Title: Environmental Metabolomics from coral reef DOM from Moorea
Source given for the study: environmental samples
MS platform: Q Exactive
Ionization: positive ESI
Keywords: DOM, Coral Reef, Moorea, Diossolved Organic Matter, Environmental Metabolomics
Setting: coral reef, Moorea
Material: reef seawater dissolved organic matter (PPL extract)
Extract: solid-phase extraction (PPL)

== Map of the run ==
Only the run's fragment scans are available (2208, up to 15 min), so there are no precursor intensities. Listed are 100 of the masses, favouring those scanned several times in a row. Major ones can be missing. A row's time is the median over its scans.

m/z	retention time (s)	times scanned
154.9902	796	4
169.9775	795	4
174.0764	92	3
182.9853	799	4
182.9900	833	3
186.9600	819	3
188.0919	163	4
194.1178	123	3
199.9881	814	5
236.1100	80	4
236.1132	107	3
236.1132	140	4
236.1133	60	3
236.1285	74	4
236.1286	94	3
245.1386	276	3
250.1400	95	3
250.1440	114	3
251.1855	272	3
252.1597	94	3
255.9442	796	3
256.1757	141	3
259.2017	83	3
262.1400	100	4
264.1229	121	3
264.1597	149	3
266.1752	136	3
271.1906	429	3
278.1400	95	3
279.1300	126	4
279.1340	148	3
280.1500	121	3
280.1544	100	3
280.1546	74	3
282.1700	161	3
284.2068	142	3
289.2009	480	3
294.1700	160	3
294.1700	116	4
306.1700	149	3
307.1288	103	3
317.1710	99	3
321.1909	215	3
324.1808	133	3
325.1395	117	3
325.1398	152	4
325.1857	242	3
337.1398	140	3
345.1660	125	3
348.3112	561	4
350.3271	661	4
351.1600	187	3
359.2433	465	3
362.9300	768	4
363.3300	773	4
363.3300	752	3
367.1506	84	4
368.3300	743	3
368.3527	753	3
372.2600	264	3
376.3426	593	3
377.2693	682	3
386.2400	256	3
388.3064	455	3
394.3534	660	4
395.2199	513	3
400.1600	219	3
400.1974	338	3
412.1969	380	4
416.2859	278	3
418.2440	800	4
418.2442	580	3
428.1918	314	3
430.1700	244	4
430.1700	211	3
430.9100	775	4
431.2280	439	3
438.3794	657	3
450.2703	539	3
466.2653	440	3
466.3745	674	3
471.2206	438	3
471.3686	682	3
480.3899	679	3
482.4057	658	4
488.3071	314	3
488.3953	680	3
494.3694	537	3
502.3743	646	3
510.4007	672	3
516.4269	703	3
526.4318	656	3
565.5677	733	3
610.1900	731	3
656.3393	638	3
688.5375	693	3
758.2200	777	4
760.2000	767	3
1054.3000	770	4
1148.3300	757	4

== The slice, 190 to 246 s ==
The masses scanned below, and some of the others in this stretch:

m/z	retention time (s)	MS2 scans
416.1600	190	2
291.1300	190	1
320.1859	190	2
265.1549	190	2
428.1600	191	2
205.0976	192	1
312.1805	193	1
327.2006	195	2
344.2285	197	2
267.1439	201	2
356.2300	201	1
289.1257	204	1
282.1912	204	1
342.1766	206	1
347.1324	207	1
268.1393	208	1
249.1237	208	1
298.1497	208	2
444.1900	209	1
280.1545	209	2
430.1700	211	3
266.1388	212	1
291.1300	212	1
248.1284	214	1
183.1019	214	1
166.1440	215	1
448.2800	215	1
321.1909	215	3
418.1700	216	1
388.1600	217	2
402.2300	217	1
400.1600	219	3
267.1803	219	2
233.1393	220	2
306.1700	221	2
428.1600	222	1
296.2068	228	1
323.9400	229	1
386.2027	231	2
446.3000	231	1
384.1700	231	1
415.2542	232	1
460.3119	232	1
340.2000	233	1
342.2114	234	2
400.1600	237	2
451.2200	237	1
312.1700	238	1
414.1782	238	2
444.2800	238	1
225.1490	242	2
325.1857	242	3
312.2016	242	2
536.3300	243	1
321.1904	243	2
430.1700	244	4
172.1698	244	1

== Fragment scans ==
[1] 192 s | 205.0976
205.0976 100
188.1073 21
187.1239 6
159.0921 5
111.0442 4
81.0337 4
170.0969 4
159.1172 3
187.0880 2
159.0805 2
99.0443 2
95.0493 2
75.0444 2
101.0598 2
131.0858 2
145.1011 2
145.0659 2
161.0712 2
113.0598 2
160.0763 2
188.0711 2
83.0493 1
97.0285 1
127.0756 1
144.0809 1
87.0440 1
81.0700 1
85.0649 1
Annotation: The ion is C11H13N2O2+.

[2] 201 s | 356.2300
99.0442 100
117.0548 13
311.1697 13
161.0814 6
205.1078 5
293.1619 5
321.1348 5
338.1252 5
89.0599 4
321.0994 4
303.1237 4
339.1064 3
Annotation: Small ions: 117.0548 C5H9O3+, 99.0442 C5H7O2+.

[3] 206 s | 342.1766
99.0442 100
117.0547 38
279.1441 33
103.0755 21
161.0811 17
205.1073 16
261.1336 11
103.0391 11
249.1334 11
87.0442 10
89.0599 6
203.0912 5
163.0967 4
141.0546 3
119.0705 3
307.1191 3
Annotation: C13H28NO9+; most likely C13H24O9 as [M+NH4]+. No structure assigned. (p = 0.82).
Fragment ions:
m/z 279.1441 C12H23O7+
m/z 261.1336 C12H21O6+
m/z 249.1334 C11H21O6+
m/z 205.1073 C9H17O5+
m/z 161.0811 C7H13O4+
m/z 117.0547 C5H9O3+
m/z 103.0755 C5H11O2+
m/z 103.0391 C4H7O3+
m/z 99.0442 C5H7O2+
m/z 89.0599 C4H9O2+
m/z 87.0442 C4H7O2+

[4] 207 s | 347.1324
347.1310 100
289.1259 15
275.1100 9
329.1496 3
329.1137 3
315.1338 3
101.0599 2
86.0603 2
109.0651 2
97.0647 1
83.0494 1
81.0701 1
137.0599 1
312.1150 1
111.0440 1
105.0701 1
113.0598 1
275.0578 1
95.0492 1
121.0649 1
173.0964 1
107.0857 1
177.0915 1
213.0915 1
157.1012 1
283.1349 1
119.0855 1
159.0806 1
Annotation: Elutes with scan 3, and the two masses fit one molecule, C13H24O9, as [M+NH4]+ there and [M+Na]+ here. So this ion is probably C13H24NaO9+.
Fragment ions:
m/z 347.1310 C13H24NaO9+ (precursor)
m/z 289.1259 C11H22NaO7+
m/z 275.1100 C10H20NaO7+
m/z 177.0915 C11H13O2+
m/z 173.0964 C12H13O+
m/z 159.0806 C11H11O+
m/z 157.1012 C12H13+
m/z 137.0599 C8H9O2+
m/z 121.0649 C8H9O+
m/z 119.0855 C9H11+
m/z 113.0598 C6H9O2+
m/z 111.0440 C6H7O2+
m/z 109.0651 C7H9O+
m/z 107.0857 C8H11+
m/z 105.0701 C8H9+
m/z 101.0599 C5H9O2+
m/z 97.0647 C6H9O+
m/z 95.0492 C6H7O+
m/z 83.0494 C5H7O+
m/z 81.0701 C6H9+

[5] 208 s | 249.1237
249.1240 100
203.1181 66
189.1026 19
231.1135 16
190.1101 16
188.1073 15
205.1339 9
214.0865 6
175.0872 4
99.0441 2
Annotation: C13H17N2O3+; most likely C13H16N2O3 as [M+H]+. No structure assigned. (p = 0.71).
Fragment ions:
m/z 249.1240 C13H17N2O3+ (precursor)
m/z 231.1135 C13H15N2O2+
m/z 214.0865 C13H12NO2+
m/z 205.1339 C12H17N2O+
m/z 203.1181 C12H15N2O+
m/z 190.1101 C11H14N2O+•
m/z 189.1026 C11H13N2O+
m/z 188.1073 C12H14NO+
m/z 175.0872 C10H11N2O+

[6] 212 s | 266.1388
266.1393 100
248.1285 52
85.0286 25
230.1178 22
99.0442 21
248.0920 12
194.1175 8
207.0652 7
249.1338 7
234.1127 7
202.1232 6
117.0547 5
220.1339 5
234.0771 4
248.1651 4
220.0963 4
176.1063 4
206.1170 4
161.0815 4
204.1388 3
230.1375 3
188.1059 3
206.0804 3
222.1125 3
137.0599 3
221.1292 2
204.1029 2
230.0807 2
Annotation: The ion is C14H20NO4+. (p = 1.00).
Fragment ions:
m/z 266.1393 C14H20NO4+ (precursor)
m/z 248.1285 C14H18NO3+
m/z 234.1127 C13H16NO3+
m/z 230.1178 C14H16NO2+
m/z 222.1125 C12H16NO3+
m/z 220.1339 C13H18NO2+
m/z 220.0963 C12H14NO3+
m/z 207.0652 C11H11O4+
m/z 206.1170 C12H16NO2+
m/z 204.1388 C13H18NO+
m/z 204.1029 C12H14NO2+
m/z 202.1232 C13H16NO+
m/z 194.1175 C11H16NO2+
m/z 176.1063 C11H14NO+
m/z 161.0815 C7H13O4+
m/z 137.0599 C8H9O2+
m/z 117.0547 C5H9O3+
m/z 99.0442 C5H7O2+
m/z 85.0286 C4H5O2+

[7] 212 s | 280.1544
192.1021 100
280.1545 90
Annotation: The ion is C15H22NO4+. (p = 0.99).
Fragment ions:
m/z 280.1545 C15H22NO4+ (precursor)
m/z 192.1021 C11H14NO2+

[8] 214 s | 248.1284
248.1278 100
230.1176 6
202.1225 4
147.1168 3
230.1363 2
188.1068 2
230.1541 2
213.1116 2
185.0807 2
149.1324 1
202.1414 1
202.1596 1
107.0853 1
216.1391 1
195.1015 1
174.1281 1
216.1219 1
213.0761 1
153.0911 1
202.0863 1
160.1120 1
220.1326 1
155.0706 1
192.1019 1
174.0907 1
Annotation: The ion is C14H18NO3+. (p = 1.00).
Fragment ions:
m/z 248.1278 C14H18NO3+ (precursor)
m/z 230.1176 C14H16NO2+
m/z 220.1326 C13H18NO2+
m/z 202.1225 C13H16NO+
m/z 202.0863 C12H12NO2+
m/z 195.1015 C11H15O3+
m/z 192.1019 C11H14NO2+
m/z 188.1068 C12H14NO+
m/z 174.1281 C12H16N+
m/z 174.0907 C11H12NO+
m/z 160.1120 C11H14N+
m/z 155.0706 C8H11O3+
m/z 153.0911 C9H13O2+
m/z 149.1324 C11H17+
m/z 147.1168 C11H15+
m/z 107.0853 C8H11+

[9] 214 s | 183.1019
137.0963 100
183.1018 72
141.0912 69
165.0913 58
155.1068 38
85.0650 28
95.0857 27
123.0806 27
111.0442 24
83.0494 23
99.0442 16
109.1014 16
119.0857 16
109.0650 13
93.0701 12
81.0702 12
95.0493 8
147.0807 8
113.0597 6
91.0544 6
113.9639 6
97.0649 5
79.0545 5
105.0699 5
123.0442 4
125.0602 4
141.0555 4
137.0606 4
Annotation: The ion is C10H15O3+. (p = 1.00).
Fragment ions:
m/z 183.1018 C10H15O3+ (precursor)
m/z 165.0913 C10H13O2+
m/z 155.1068 C9H15O2+
m/z 147.0807 C10H11O+
m/z 141.0912 C8H13O2+
m/z 137.0963 C9H13O+
m/z 123.0806 C8H11O+
m/z 123.0442 C7H7O2+
m/z 119.0857 C9H11+
m/z 113.0597 C6H9O2+
m/z 111.0442 C6H7O2+
m/z 109.1014 C8H13+
m/z 109.0650 C7H9O+
m/z 105.0699 C8H9+
m/z 99.0442 C5H7O2+
m/z 97.0649 C6H9O+
m/z 95.0857 C7H11+
m/z 95.0493 C6H7O+
m/z 93.0701 C7H9+
m/z 91.0544 C7H7+
m/z 85.0650 C5H9O+
m/z 83.0494 C5H7O+
m/z 81.0702 C6H9+
m/z 79.0545 C6H7+

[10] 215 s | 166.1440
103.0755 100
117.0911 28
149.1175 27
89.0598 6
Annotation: C7H20NO3+; most likely C7H16O3 as [M+NH4]+. No structure assigned. (p = 0.98).
Structure candidates for C7H16O3 [M+NH4]+, most likely first:
1-ethoxy-2-(2-methoxyethoxy)ethane, CCOCCOCCOC (0.07)
1-ethoxy-2,3-dimethoxypropane, CCOCC(COC)OC (0.03)
not listed (0.90)
Fragment ions:
m/z 149.1175 C7H17O3+
m/z 117.0911 C6H13O2+
m/z 103.0755 C5H11O2+
m/z 89.0598 C4H9O2+

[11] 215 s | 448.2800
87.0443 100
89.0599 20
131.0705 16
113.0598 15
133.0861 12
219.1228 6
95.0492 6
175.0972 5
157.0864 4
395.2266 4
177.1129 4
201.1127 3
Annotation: Small ions: 133.0861 C6H13O3+, 131.0705 C6H11O3+, 113.0598 C6H9O2+, 95.0492 C6H7O+, 89.0599 C4H9O2+, 87.0443 C4H7O2+. Often a marker: 89.0599 (polyethylene glycol unit); isomers are possible. Ranked ion formulas (unconfirmed): C20H44NNaO6P+, score 0.08.

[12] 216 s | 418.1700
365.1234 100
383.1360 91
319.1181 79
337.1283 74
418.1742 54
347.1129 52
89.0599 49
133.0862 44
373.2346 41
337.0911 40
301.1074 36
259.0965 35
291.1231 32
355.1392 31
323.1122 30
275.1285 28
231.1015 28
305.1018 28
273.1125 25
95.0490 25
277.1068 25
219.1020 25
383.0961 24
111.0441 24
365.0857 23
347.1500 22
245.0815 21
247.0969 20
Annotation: C18H28NO10+; most likely C18H24O10 as [M+NH4]+. No structure assigned. (p = 0.95).
Fragment ions:
m/z 418.1742 C18H28NO10+ (precursor)
m/z 365.1234 C18H21O8+
m/z 355.1392 C17H23O8+
m/z 347.1129 C18H19O7+
m/z 337.1283 C17H21O7+
m/z 323.1122 C16H19O7+
m/z 319.1181 C17H19O6+
m/z 305.1018 C16H17O6+
m/z 301.1074 C17H17O5+
m/z 291.1231 C16H19O5+
m/z 277.1068 C15H17O5+
m/z 275.1285 C16H19O4+
m/z 273.1125 C16H17O4+
m/z 259.0965 C15H15O4+
m/z 219.1020 C13H15O3+
m/z 133.0862 C6H13O3+
m/z 111.0441 C6H7O2+
m/z 95.0490 C6H7O+
m/z 89.0599 C4H9O2+

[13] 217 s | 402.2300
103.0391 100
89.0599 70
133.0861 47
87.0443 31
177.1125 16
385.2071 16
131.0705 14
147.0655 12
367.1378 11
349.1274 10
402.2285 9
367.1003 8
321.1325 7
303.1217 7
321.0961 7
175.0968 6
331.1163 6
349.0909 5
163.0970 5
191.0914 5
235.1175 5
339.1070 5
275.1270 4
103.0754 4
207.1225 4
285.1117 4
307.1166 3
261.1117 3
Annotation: Small ions: 163.0970 C7H15O4+, 147.0655 C6H11O4+, 133.0861 C6H13O3+, 131.0705 C6H11O3+, 103.0391 C4H7O3+, 89.0599 C4H9O2+, 87.0443 C4H7O2+. Often a marker: 133.0861 (polyethylene glycol unit), 89.0599 (polyethylene glycol unit); isomers are possible.

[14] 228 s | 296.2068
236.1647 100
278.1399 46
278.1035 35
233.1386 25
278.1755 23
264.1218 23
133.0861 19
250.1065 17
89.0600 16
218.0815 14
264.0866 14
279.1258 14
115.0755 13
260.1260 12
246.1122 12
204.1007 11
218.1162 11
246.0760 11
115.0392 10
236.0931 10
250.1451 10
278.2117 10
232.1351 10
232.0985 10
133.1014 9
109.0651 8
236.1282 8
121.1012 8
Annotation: Small ions: 133.0861 C6H13O3+, 89.0600 C4H9O2+. Often a marker: 133.0861 (polyethylene glycol unit), 89.0600 (polyethylene glycol unit); isomers are possible.

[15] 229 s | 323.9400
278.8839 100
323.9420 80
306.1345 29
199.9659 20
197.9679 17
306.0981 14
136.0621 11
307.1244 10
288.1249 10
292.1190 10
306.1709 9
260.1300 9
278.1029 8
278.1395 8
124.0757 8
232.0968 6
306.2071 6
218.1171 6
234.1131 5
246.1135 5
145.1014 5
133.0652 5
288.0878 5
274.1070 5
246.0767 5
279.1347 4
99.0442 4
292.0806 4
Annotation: Unknown.

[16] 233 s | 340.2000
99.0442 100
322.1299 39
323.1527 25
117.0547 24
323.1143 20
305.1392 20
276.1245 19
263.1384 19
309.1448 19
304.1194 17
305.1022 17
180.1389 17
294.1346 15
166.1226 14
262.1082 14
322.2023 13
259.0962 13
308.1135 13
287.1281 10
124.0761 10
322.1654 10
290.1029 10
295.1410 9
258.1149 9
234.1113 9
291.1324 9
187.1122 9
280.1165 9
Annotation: Small ions: 166.1226 C10H16NO+, 124.0761 C7H10NO+, 117.0547 C5H9O3+, 99.0442 C5H7O2+.

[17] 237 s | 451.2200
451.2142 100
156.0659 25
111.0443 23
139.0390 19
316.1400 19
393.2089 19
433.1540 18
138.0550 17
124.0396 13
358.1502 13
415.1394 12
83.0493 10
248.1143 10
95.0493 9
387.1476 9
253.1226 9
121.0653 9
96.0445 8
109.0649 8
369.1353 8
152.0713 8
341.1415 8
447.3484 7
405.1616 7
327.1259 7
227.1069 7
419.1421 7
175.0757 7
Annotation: Small ions: 156.0659 C7H10NO3+, 139.0390 C7H7O3+, 138.0550 C7H8NO2+, 124.0396 C6H6NO2+, 121.0653 C8H9O+, 111.0443 C6H7O2+, 109.0649 C7H9O+, 96.0445 C5H6NO+, 95.0493 C6H7O+, 83.0493 C5H7O+.

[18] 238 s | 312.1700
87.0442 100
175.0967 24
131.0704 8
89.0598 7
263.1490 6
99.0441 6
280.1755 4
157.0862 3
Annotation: Small ions: 131.0704 C6H11O3+, 99.0441 C5H7O2+, 89.0598 C4H9O2+, 87.0442 C4H7O2+.

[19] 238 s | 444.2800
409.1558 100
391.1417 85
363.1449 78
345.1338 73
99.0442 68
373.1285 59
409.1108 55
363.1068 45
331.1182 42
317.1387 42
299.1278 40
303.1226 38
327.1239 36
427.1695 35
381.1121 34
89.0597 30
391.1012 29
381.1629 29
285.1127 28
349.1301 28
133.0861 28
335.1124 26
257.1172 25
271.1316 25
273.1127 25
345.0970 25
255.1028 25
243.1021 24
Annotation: Small ions: 133.0861 C6H13O3+, 99.0442 C5H7O2+, 89.0597 C4H9O2+. Often a marker: 133.0861 (polyethylene glycol unit), 89.0597 (polyethylene glycol unit); isomers are possible.

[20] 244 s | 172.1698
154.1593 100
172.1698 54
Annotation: A weak lead: SPB 10:1;O, C10H21NO, [M+H]+. (p = 0.79).
Fragment ions:
m/z 172.1698 C10H22NO+ (precursor)
m/z 154.1593 C10H20N+

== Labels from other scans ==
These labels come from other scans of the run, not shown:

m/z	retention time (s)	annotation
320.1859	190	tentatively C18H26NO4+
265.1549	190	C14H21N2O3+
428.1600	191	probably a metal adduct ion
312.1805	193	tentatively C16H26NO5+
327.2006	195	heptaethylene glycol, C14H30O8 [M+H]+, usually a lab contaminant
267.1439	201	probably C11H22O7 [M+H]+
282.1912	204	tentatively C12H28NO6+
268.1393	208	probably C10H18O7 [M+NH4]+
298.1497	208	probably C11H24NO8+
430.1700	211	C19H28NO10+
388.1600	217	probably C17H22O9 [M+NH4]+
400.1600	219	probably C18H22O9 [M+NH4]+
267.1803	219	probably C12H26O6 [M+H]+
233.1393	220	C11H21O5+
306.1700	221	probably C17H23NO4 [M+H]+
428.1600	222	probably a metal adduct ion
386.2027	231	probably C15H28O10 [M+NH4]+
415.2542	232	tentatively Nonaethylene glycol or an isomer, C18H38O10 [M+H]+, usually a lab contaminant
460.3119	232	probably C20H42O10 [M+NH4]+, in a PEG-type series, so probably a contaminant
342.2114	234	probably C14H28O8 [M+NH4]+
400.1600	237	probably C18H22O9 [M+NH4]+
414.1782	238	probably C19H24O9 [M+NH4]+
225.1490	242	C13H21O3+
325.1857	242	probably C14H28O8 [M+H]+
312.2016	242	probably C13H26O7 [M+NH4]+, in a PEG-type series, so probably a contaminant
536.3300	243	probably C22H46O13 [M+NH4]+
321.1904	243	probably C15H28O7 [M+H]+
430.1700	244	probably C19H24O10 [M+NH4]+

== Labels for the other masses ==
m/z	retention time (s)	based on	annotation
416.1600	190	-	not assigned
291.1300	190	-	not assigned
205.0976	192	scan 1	probably C11H13N2O2+
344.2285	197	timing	probably [M+NH4]+ of the molecule that gives 327.2006 (heptaethylene glycol), usually a lab contaminant
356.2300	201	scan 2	not assigned
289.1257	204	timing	probably [M+Na]+ of the molecule that gives 267.1439 (C11H22O7)
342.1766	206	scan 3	probably C13H24O9 [M+NH4]+
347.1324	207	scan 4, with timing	probably [M+Na]+ of the molecule that gives 342.1766 (C13H24O9)
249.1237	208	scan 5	probably C13H16N2O3 [M+H]+
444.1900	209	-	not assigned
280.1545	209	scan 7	C15H22NO4+
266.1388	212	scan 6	C14H20NO4+
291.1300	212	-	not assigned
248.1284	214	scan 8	C14H18NO3+
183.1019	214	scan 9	C10H15O3+
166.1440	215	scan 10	probably C7H16O3 [M+NH4]+
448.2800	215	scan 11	not assigned
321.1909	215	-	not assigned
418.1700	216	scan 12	probably C18H24O10 [M+NH4]+
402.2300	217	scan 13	not assigned
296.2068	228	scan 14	not assigned
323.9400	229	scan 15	not assigned
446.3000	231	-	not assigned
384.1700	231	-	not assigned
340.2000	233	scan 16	not assigned
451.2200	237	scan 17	not assigned
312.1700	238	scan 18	not assigned
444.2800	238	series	likely a PEG-type polymer or detergent, one of a series 44.026 Da apart in neutral mass
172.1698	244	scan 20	tentatively SPB 10:1;O, C10H21NO [M+H]+

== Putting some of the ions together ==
- At 195 s, 2 masses probably come from one molecule, heptaethylene glycol (C14H30O8), usually a lab contaminant: 327.2006 [M+H]+ and 344.2285 [M+NH4]+.
- At 201 s, 2 masses probably come from one molecule, C11H22O7: 267.1439 [M+H]+ and 289.1257 [M+Na]+.
- At 206 s, 2 masses probably come from one molecule, C13H24O9: 342.1766 [M+NH4]+ and 347.1324 [M+Na]+.